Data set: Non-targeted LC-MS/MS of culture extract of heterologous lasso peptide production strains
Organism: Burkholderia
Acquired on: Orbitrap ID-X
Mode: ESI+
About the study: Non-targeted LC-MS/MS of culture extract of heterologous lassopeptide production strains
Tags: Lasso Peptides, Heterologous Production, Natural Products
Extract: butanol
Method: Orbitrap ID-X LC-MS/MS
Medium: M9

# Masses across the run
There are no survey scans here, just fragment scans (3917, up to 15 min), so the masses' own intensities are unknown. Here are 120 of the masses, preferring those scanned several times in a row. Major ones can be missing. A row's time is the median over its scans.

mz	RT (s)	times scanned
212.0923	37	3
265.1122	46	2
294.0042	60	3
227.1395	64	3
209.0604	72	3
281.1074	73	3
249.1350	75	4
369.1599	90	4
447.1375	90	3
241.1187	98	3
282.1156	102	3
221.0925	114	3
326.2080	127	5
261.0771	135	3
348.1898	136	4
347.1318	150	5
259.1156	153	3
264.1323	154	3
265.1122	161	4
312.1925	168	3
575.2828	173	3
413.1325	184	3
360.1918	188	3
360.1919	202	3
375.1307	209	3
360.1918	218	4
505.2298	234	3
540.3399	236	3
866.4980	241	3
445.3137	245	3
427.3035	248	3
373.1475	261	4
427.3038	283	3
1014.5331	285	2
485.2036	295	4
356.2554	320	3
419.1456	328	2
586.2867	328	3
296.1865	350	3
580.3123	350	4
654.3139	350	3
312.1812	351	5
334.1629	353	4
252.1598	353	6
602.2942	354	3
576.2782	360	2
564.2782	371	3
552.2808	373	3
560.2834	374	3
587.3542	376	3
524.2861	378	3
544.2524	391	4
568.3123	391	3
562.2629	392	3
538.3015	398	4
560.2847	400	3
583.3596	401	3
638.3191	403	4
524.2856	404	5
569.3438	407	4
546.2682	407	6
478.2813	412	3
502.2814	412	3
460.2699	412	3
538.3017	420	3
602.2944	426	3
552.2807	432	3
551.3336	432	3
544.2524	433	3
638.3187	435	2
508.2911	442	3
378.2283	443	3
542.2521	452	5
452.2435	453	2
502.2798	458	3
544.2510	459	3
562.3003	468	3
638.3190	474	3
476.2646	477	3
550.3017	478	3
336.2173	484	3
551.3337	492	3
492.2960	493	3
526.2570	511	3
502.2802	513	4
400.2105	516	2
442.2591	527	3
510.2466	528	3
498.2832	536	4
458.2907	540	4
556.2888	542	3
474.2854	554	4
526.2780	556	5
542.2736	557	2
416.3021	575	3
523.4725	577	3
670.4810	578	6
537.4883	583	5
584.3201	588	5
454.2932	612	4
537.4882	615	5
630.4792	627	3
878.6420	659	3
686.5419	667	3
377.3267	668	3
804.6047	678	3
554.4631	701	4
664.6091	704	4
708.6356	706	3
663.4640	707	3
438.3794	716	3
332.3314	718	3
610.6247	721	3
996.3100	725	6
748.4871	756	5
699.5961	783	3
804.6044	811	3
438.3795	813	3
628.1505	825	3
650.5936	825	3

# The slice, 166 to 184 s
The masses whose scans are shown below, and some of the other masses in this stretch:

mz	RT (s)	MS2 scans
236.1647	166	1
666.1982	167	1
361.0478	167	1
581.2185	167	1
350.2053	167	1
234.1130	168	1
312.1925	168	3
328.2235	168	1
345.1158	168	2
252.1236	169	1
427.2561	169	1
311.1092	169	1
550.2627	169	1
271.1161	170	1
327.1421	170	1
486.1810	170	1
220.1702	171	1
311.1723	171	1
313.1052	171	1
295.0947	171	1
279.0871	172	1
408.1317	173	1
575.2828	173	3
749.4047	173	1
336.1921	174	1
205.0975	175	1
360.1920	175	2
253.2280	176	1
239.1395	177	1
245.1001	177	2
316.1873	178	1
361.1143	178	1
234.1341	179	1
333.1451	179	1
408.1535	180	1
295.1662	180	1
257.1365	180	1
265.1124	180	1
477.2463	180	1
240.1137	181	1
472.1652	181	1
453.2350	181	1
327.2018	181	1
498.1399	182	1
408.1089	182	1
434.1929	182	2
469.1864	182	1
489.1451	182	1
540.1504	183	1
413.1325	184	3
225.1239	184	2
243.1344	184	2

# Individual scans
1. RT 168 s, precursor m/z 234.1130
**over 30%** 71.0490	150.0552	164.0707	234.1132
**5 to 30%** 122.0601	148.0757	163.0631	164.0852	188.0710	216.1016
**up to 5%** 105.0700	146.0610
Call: Likely formula C13H15NO3 ([M+H]+, ion C13H16NO3+). (p = 0.85).
Fragment ions: m/z 234.1132 C13H16NO3+ (precursor); m/z 216.1016 C13H14NO2+ loss of H2O; m/z 188.0710 C11H10NO2+ loss of C2H6O; m/z 164.0707 C9H10NO2+ loss of C4H6O; m/z 163.0631 C9H9NO2+•; m/z 150.0552 C8H8NO2+ loss of C5H8O; m/z 148.0757 C9H10NO+ loss of C4H6O2; m/z 146.0610 C9H8NO+ loss of C4H8O2; m/z 122.0601 C7H8NO+; m/z 105.0700 C8H9+; m/z 71.0490 C4H7O+
Possible structures for C13H15NO3 [M+H]+ (probability): 7-(oxolan-3-yloxy)-3,4-dihydro-1H-quinolin-2-one, O=C1CCc2ccc(OC3CCOC3)cc2N1: 0.15; not listed: 0.85

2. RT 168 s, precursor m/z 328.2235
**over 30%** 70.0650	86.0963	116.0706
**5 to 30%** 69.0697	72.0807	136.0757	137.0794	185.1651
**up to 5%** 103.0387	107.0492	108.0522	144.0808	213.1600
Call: Likely formula C16H29N3O4 ([M+H]+, ion C16H30N3O4+). (p = 0.97). Class: Carboxylic acids and derivatives.
Fragment ions: m/z 185.1651 C10H21N2O+; m/z 136.0757 C8H10NO+; m/z 116.0706 C5H10NO2+; m/z 107.0492 C7H7O+; m/z 103.0387 C4H7O3+; m/z 86.0963 C5H12N+; m/z 72.0807 C4H10N+; m/z 70.0650 C4H8N+; m/z 69.0697 C5H9+
Possible structures for C16H29N3O4 [M+H]+ (probability): Ile-Val-Pro, CCC(C)C(N)C(=O)NC(C(=O)N1CCCC1C(=O)O)C(C)C: 0.10; Val-Ile-Pro, CCC(C)C(NC(=O)C(N)C(C)C)C(=O)N1CCCC1C(=O)O: 0.08; Leu-Val-Pro, CC(C)CC(N)C(=O)NC(C(=O)N1CCCC1C(=O)O)C(C)C: 0.06; Val-Leu-Pro, CC(C)CC(NC(=O)C(N)C(C)C)C(=O)N1CCCC1C(=O)O: 0.04; not listed: 0.72

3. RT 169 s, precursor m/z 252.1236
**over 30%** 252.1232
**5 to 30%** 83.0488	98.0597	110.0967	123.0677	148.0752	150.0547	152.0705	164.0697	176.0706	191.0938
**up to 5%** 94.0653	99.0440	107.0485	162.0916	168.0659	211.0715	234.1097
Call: Likely formula C13H17NO4 ([M+H]+, ion C13H18NO4+). (p = 0.85).
Fragment ions: m/z 252.1232 C13H18NO4+ (precursor); m/z 191.0938 C11H13NO2+•; m/z 176.0706 C10H10NO2+ loss of C3H8O2; m/z 168.0659 C8H10NO3+ loss of C5H8O; m/z 164.0697 C9H10NO2+ loss of C4H8O2; m/z 162.0916 C10H12NO+ loss of C3H6O3; m/z 152.0705 C8H10NO2+; m/z 150.0547 C8H8NO2+; m/z 148.0752 C9H10NO+; m/z 123.0677 C7H9NO+•; m/z 110.0967 C7H12N+; m/z 107.0485 C7H7O+; m/z 99.0440 C5H7O2+; m/z 98.0597 C5H8NO+; m/z 94.0653 C6H8N+; m/z 83.0488 C5H7O+

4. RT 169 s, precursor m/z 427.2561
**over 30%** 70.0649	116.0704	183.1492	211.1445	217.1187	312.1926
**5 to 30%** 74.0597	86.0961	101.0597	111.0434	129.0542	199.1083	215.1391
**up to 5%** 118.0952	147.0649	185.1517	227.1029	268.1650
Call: Likely formula C20H34N4O6 ([M+H]+, ion C20H35N4O6+). (p = 0.98).
Fragment ions: m/z 312.1926 C15H26N3O4+; m/z 268.1650 C13H22N3O3+; m/z 227.1029 C10H15N2O4+; m/z 217.1187 C9H17N2O4+; m/z 215.1391 C10H19N2O3+; m/z 211.1445 C11H19N2O2+; m/z 199.1083 C9H15N2O3+; m/z 183.1492 C10H19N2O+; m/z 129.0542 C6H9O3+; m/z 116.0704 C5H10NO2+; m/z 111.0434 C6H7O2+; m/z 101.0597 C5H9O2+; m/z 86.0961 C5H12N+; m/z 74.0597 C3H8NO+; m/z 70.0649 C4H8N+

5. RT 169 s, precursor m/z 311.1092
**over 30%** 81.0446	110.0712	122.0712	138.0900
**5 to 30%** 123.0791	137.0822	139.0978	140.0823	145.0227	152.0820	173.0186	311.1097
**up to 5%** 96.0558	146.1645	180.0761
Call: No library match. No confident formula. Fragments with one fitting formula: 139.0978 C6H11N4+, 137.0822 C6H9N4+, 122.0712 C6H8N3+, 110.0712 C5H8N3+, 81.0446 C4H5N2+.

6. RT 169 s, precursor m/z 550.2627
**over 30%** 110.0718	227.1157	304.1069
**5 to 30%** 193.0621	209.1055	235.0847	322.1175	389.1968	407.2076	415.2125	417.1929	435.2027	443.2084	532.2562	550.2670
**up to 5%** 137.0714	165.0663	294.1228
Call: Likely formula C24H35N7O8 ([M+H]+, ion C24H36N7O8+). This scan alone may not settle the call. (p = 0.77).
Fragment ions: m/z 550.2670 C24H36N7O8+ (precursor); m/z 415.2125 C23H25N7O+•; m/z 294.1228 C17H16N3O2+; m/z 165.0663 C8H9N2O2+; m/z 137.0714 C7H9N2O+; m/z 110.0718 C5H8N3+

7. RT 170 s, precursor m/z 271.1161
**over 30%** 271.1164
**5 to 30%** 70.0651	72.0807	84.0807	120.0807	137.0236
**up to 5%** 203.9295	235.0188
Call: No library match. No confident formula. Fragments with one fitting formula: 120.0807 C8H10N+, 84.0807 C5H10N+, 72.0807 C4H10N+, 70.0651 C4H8N+.

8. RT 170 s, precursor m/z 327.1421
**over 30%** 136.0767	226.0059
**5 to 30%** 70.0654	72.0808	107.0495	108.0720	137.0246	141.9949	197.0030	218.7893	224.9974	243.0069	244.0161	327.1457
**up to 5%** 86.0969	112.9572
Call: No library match. No confident formula. Fragments with one fitting formula: 107.0495 C7H7O+, 72.0808 C4H10N+, 70.0654 C4H8N+.

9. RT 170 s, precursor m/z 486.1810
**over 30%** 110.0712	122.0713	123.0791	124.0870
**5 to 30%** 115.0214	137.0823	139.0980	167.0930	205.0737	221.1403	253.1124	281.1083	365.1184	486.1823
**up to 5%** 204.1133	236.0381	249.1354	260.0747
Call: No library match. Tentative formulas, best first: C23H28N5O5S+, score 0.15. Fragments with one fitting formula: 137.0823 C6H9N4+, 124.0870 C6H10N3+, 122.0713 C6H8N3+, 110.0712 C5H8N3+.

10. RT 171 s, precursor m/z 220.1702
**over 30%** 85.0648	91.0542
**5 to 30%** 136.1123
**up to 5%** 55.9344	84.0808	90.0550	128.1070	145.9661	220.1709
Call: Ion formula C14H22NO+; adduct and structure open. (p = 0.99). Class: Benzene and substituted derivatives.
Fragment ions: m/z 220.1709 C14H22NO+ (precursor); m/z 136.1123 C9H14N+ loss of C5H8O; m/z 91.0542 C7H7+; m/z 85.0648 C5H9O+
Possible structures (probability): CC(=O)CCC[N+](C)(C)Cc1ccccc1 as [M]+ (in silico): 0.14; 5-[benzyl(ethyl)amino]pentan-2-one, CCN(CCCC(C)=O)Cc1ccccc1 as [M+H]+: 0.12; not listed: 0.74

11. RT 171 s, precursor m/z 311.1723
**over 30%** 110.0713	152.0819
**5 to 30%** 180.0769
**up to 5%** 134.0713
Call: Likely formula C14H22N4O4 ([M+H]+, ion C14H23N4O4+). (p = 0.99). Class: Carboxylic acids and derivatives.
Fragment ions: m/z 180.0769 C8H10N3O2+; m/z 152.0819 C7H10N3O+; m/z 110.0713 C5H8N3+

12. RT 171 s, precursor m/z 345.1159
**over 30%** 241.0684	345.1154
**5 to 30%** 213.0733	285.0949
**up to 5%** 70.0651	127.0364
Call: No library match. Tentative formulas, best first: C13H22NaO9+, score 0.78. The first would be C13H22O9 as [M+Na]+. Assuming C13H22NaO9+: assigned product ions: 285.0949 C11H18NaO7+, 241.0684 C9H14NaO6+, 213.0733 C8H14NaO5+, 127.0364 C4H8NaO3+. Mass differences fit C5H8O4 to 213.0733.

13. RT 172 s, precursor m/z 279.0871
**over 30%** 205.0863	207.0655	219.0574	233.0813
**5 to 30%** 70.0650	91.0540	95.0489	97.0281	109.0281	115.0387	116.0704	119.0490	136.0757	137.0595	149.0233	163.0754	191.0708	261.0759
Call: Ion formula C14H15O6+; adduct and structure open. (p = 0.98).
Fragment ions: m/z 261.0759 C14H13O5+ loss of H2O; m/z 233.0813 C13H13O4+ loss of CH2O2; m/z 207.0655 C11H11O4+ loss of C3H4O2; m/z 205.0863 C12H13O3+ loss of C2H2O3; m/z 191.0708 C11H11O3+ loss of C3H4O3; m/z 163.0754 C10H11O2+; m/z 149.0233 C8H5O3+; m/z 137.0595 C8H9O2+; m/z 119.0490 C8H7O+; m/z 115.0387 C5H7O3+; m/z 109.0281 C6H5O2+; m/z 97.0281 C5H5O2+; m/z 95.0489 C6H7O+; m/z 91.0540 C7H7+

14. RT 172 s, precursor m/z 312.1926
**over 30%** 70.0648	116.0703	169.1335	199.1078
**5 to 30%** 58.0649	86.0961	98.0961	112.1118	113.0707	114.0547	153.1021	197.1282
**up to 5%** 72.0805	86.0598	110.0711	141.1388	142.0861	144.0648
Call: Likely formula C15H25N3O4 ([M+H]+, ion C15H26N3O4+). (p = 0.85). Class: Carboxylic acids and derivatives.
Fragment ions: m/z 199.1078 C9H15N2O3+; m/z 197.1282 C10H17N2O2+; m/z 169.1335 C9H17N2O+; m/z 153.1021 C8H13N2O+; m/z 142.0861 C7H12NO2+; m/z 141.1388 C8H17N2+; m/z 116.0703 C5H10NO2+; m/z 114.0547 C5H8NO2+; m/z 113.0707 C5H9N2O+; m/z 112.1118 C7H14N+; m/z 98.0961 C6H12N+; m/z 86.0961 C5H12N+; m/z 72.0805 C4H10N+; m/z 70.0648 C4H8N+; m/z 58.0649 C3H8N+
Possible structures for C15H25N3O4 [M+H]+ (probability): CC(C)CC1NC(C)N(CC(=O)N2CCCC2C(=O)O)C1=O (in silico): 0.14; CC=C(NC(=O)C(N)CC(C)C)C(=O)N1CCCC1C(=O)O (in silico): 0.03; not listed: 0.83

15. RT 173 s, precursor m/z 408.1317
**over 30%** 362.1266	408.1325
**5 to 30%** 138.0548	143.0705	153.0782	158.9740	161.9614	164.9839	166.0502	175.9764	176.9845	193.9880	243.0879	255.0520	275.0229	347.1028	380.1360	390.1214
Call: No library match. No confident formula. Mass differences fit H2O to 390.1214, CO to 380.1360, CH2O2 to 362.1266. Fragments with one fitting formula: 143.0705 C7H11O3+, 138.0548 C7H8NO2+.

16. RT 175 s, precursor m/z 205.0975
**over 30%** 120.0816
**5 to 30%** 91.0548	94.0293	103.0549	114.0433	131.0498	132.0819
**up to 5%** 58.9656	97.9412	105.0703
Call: Best ion formula, uncertain: C11H13N2O2+. This spectrum alone may not be enough to confirm it. (p = 0.79).
Fragment ions: m/z 131.0498 C9H7O+ loss of C2H6N2O; m/z 120.0816 C8H10N+ loss of C3H3NO2; m/z 105.0703 C8H9+; m/z 103.0549 C8H7+; m/z 94.0293 C5H4NO+; m/z 91.0548 C7H7+

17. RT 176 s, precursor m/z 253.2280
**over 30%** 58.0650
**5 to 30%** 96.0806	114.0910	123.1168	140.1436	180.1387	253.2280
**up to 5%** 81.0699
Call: Ion formula C15H29N2O+; adduct and structure open. (p = 1.00).
Fragment ions: m/z 253.2280 C15H29N2O+ (precursor); m/z 180.1387 C11H18NO+ loss of C4H11N; m/z 140.1436 C9H18N+; m/z 123.1168 C9H15+; m/z 114.0910 C6H12NO+; m/z 96.0806 C6H10N+; m/z 58.0650 C3H8N+

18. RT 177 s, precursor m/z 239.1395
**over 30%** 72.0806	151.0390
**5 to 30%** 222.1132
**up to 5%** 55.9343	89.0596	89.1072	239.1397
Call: Likely formula C12H18N2O3 ([M+H]+, ion C12H19N2O3+). (p = 0.99).
Fragment ions: m/z 239.1397 C12H19N2O3+ (precursor); m/z 222.1132 C12H16NO3+ loss of NH3; m/z 151.0390 C8H7O3+ loss of C4H12N2; m/z 89.1072 C4H13N2+; m/z 72.0806 C4H10N+
Possible structures for C12H18N2O3 [M+H]+ (probability): COc1cc(C(=O)NCCCCN)ccc1O (in silico): 0.21; not listed: 0.79

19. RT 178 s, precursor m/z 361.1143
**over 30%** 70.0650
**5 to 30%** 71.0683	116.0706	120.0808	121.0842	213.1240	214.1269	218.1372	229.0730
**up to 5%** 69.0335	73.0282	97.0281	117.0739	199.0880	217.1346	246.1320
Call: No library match. No confident formula. Fragments with one fitting formula: 120.0808 C8H10N+, 116.0706 C5H10NO2+, 70.0650 C4H8N+.

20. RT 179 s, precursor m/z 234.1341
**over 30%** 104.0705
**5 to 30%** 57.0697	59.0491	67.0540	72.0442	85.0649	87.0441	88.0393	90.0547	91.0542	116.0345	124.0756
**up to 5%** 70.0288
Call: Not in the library, but it fragments like pantothenic acid (CC(C)(CO)C(O)C(=O)NCCC(=O)O) offset by +14.0157 = +CH2. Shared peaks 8, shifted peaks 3. Formula C10H19NO5, [M+H]+. The scaffold is a hypothesis.
Fragment ions: m/z 124.0756 C7H10NO+; m/z 116.0345 C4H6NO3+; m/z 104.0705 C4H10NO2+; m/z 90.0547 C3H8NO2+; m/z 88.0393 C3H6NO2+; m/z 87.0441 C4H7O2+; m/z 85.0649 C5H9O+; m/z 72.0442 C3H6NO+; m/z 70.0288 C3H4NO+; m/z 67.0540 C5H7+; m/z 59.0491 C3H7O+; m/z 57.0697 C4H9+

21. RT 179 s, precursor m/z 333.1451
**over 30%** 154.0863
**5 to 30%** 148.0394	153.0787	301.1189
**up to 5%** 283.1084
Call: Likely formula C17H20N2O5 ([M+H]+, ion C17H21N2O5+). (p = 0.86).
Fragment ions: m/z 301.1189 C16H17N2O4+ loss of CH4O; m/z 154.0863 C8H12NO2+; m/z 148.0394 C8H6NO2+

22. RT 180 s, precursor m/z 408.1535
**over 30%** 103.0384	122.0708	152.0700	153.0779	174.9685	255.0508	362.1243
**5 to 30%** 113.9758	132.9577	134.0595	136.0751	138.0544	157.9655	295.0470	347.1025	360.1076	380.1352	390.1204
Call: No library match. No confident formula. Fragments with one fitting formula: 122.0708 C6H8N3+, 103.0384 C4H7O3+.

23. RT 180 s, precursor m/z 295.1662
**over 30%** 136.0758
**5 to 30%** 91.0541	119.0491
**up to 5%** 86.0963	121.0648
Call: H-Tyr-Leu-OH, CC(C)CC(NC(=O)C(N)Cc1ccc(O)cc1)C(=O)O or a close isomer (C15H22N2O4, [M+H]+). (p = 0.95). Class: Carboxylic acids and derivatives.
Fragment ions: m/z 136.0758 C8H10NO+; m/z 119.0491 C8H7O+; m/z 91.0541 C7H7+; m/z 86.0963 C5H12N+
Possible structures for C15H22N2O4 [M+H]+ (probability): H-Tyr-Leu-OH, CC(C)CC(NC(=O)C(N)Cc1ccc(O)cc1)C(=O)O: 0.41; H-Tyr-Ile-OH, CCC(C)C(NC(=O)C(N)Cc1ccc(O)cc1)C(=O)O: 0.09; not listed: 0.50

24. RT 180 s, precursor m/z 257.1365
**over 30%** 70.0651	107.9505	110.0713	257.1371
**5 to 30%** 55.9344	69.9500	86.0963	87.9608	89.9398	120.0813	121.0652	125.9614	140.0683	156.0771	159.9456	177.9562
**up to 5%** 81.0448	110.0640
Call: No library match. No confident formula. Fragments with one fitting formula: 120.0813 C8H10N+, 110.0713 C5H8N3+, 86.0963 C5H12N+, 70.0651 C4H8N+.

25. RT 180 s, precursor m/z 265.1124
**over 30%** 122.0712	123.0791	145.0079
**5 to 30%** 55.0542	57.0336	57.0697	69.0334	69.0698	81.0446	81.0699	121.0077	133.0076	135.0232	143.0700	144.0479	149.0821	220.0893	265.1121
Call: Ion formula C12H17N4OS+; adduct and structure open. (p = 1.00).
Fragment ions: m/z 265.1121 C12H17N4OS+ (precursor); m/z 220.0893 C11H14N3S+ loss of CH3NO; m/z 149.0821 C7H9N4+; m/z 144.0479 C6H10NOS+; m/z 123.0791 C6H9N3+•; m/z 122.0712 C6H8N3+; m/z 81.0699 C6H9+; m/z 81.0446 C4H5N2+; m/z 69.0698 C5H9+; m/z 69.0334 C4H5O+; m/z 57.0697 C4H9+; m/z 57.0336 C3H5O+; m/z 55.0542 C4H7+

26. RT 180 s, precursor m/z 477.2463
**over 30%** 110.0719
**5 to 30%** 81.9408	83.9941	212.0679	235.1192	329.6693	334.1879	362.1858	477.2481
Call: Likely formula C22H32N6O6 ([M+H]+, ion C22H33N6O6+). (p = 0.94). Class: Polypeptides.
Fragment ions: m/z 477.2481 C22H33N6O6+ (precursor); m/z 362.1858 C20H22N6O+•; m/z 334.1879 C16H24N5O3+; m/z 235.1192 C11H15N4O2+; m/z 110.0719 C5H8N3+
Possible structures for C22H32N6O6 [M+H]+ (probability): CC(C)CC(NC(=O)C1CCC(=O)N1)C(=O)NC(Cc1cnc[nH]1)C(=O)N1CCCC1C(=O)O (in silico): 0.09; CCC(C)C(NC(=O)C1CCC(=O)N1)C(=O)NC(Cc1cnc[nH]1)C(=O)N1CCCC1C(=O)O (in silico): 0.07; not listed: 0.84

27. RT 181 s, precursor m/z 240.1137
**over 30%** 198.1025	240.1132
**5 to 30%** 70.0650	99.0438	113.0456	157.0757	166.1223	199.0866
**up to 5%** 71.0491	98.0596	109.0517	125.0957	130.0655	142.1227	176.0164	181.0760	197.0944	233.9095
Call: Best ion formula, uncertain: C14H14N3O+. This scan alone may not settle the call. (p = 0.73).
Fragment ions: m/z 240.1132 C14H14N3O+ (precursor); m/z 199.0866 C12H11N2O+ loss of C2H3N; m/z 198.1025 C12H12N3+ loss of C2H2O; m/z 181.0760 C12H9N2+ loss of C2H5NO; m/z 157.0757 C10H9N2+ loss of C4H5NO; m/z 130.0655 C9H8N+; m/z 98.0596 C5H8NO+; m/z 71.0491 C4H7O+; m/z 70.0650 C4H8N+

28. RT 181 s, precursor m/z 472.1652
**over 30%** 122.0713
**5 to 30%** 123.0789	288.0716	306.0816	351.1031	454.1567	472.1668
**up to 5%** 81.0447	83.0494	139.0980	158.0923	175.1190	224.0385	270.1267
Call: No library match. Tentative formulas, best first: C21H24FN7O3P+, score 0.83; C22H26N5O5S+, score 0.17. The first would be C21H23FN7O3P as [M+H]+. Assuming C21H24FN7O3P+: peaks explained: 351.1031 C15H17FN4O3P+, 122.0713 C6H8N3+.

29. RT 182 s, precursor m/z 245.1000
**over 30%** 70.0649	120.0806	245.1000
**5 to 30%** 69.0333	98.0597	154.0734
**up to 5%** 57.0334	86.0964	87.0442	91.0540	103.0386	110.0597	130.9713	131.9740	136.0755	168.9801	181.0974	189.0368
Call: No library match. No confident formula. Fragments with one fitting formula: 120.0806 C8H10N+, 70.0649 C4H8N+, 69.0333 C4H5O+.

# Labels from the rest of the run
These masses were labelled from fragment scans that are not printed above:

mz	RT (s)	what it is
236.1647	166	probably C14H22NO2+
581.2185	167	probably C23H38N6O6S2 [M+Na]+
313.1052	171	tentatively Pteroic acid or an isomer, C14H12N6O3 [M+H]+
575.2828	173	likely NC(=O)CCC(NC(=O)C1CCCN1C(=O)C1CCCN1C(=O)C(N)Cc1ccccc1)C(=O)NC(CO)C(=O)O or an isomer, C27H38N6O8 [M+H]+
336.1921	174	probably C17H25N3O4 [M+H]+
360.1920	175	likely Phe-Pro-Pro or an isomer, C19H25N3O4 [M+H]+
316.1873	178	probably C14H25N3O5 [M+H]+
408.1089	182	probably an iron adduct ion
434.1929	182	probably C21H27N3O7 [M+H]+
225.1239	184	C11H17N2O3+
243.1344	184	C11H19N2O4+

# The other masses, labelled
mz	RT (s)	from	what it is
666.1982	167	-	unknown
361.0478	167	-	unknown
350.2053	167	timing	probably [M+Na]+ of the molecule that gives 328.2235 (C16H29N3O4)
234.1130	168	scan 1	probably C13H15NO3 [M+H]+
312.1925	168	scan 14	probably C15H25N3O4 [M+H]+
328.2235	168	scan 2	probably C16H29N3O4 [M+H]+
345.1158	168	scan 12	unknown
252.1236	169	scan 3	probably C13H17NO4 [M+H]+
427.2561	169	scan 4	probably C20H34N4O6 [M+H]+
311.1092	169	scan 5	unknown
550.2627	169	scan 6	probably C24H35N7O8 [M+H]+
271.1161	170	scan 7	unknown
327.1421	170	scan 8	unknown
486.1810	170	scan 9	unknown
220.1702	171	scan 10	C14H22NO+
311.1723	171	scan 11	probably C14H22N4O4 [M+H]+
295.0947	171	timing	probably [M+H-H2O]+ of the molecule that gives 313.1052 (tentatively Pteroic acid or an isomer)
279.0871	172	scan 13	C14H15O6+
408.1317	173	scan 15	unknown
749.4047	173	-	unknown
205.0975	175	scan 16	tentatively C11H13N2O2+
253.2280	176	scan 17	C15H29N2O+
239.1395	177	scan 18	probably C12H18N2O3 [M+H]+
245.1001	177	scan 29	unknown
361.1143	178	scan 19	unknown
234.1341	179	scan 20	probably C10H19NO5 [M+H]+
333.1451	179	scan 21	probably C17H20N2O5 [M+H]+
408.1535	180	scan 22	unknown
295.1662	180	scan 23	H-Tyr-Leu-OH or an isomer, C15H22N2O4 [M+H]+
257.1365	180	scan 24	unknown
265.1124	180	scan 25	C12H17N4OS+
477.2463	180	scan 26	probably C22H32N6O6 [M+H]+
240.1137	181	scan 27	tentatively C14H14N3O+
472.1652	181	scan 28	unknown
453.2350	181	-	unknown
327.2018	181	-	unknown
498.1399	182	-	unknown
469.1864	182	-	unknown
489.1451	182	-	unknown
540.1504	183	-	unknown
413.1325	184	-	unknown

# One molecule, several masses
- At 168 s, 2 masses probably come from one molecule, C16H29N3O4: 328.2235 [M+H]+ and 350.2053 [M+Na]+.
- At 171 s, 2 masses probably come from one molecule, tentatively Pteroic acid or an isomer (C14H12N6O3): 313.1052 [M+H]+ and 295.0947 [M+H-H2O]+.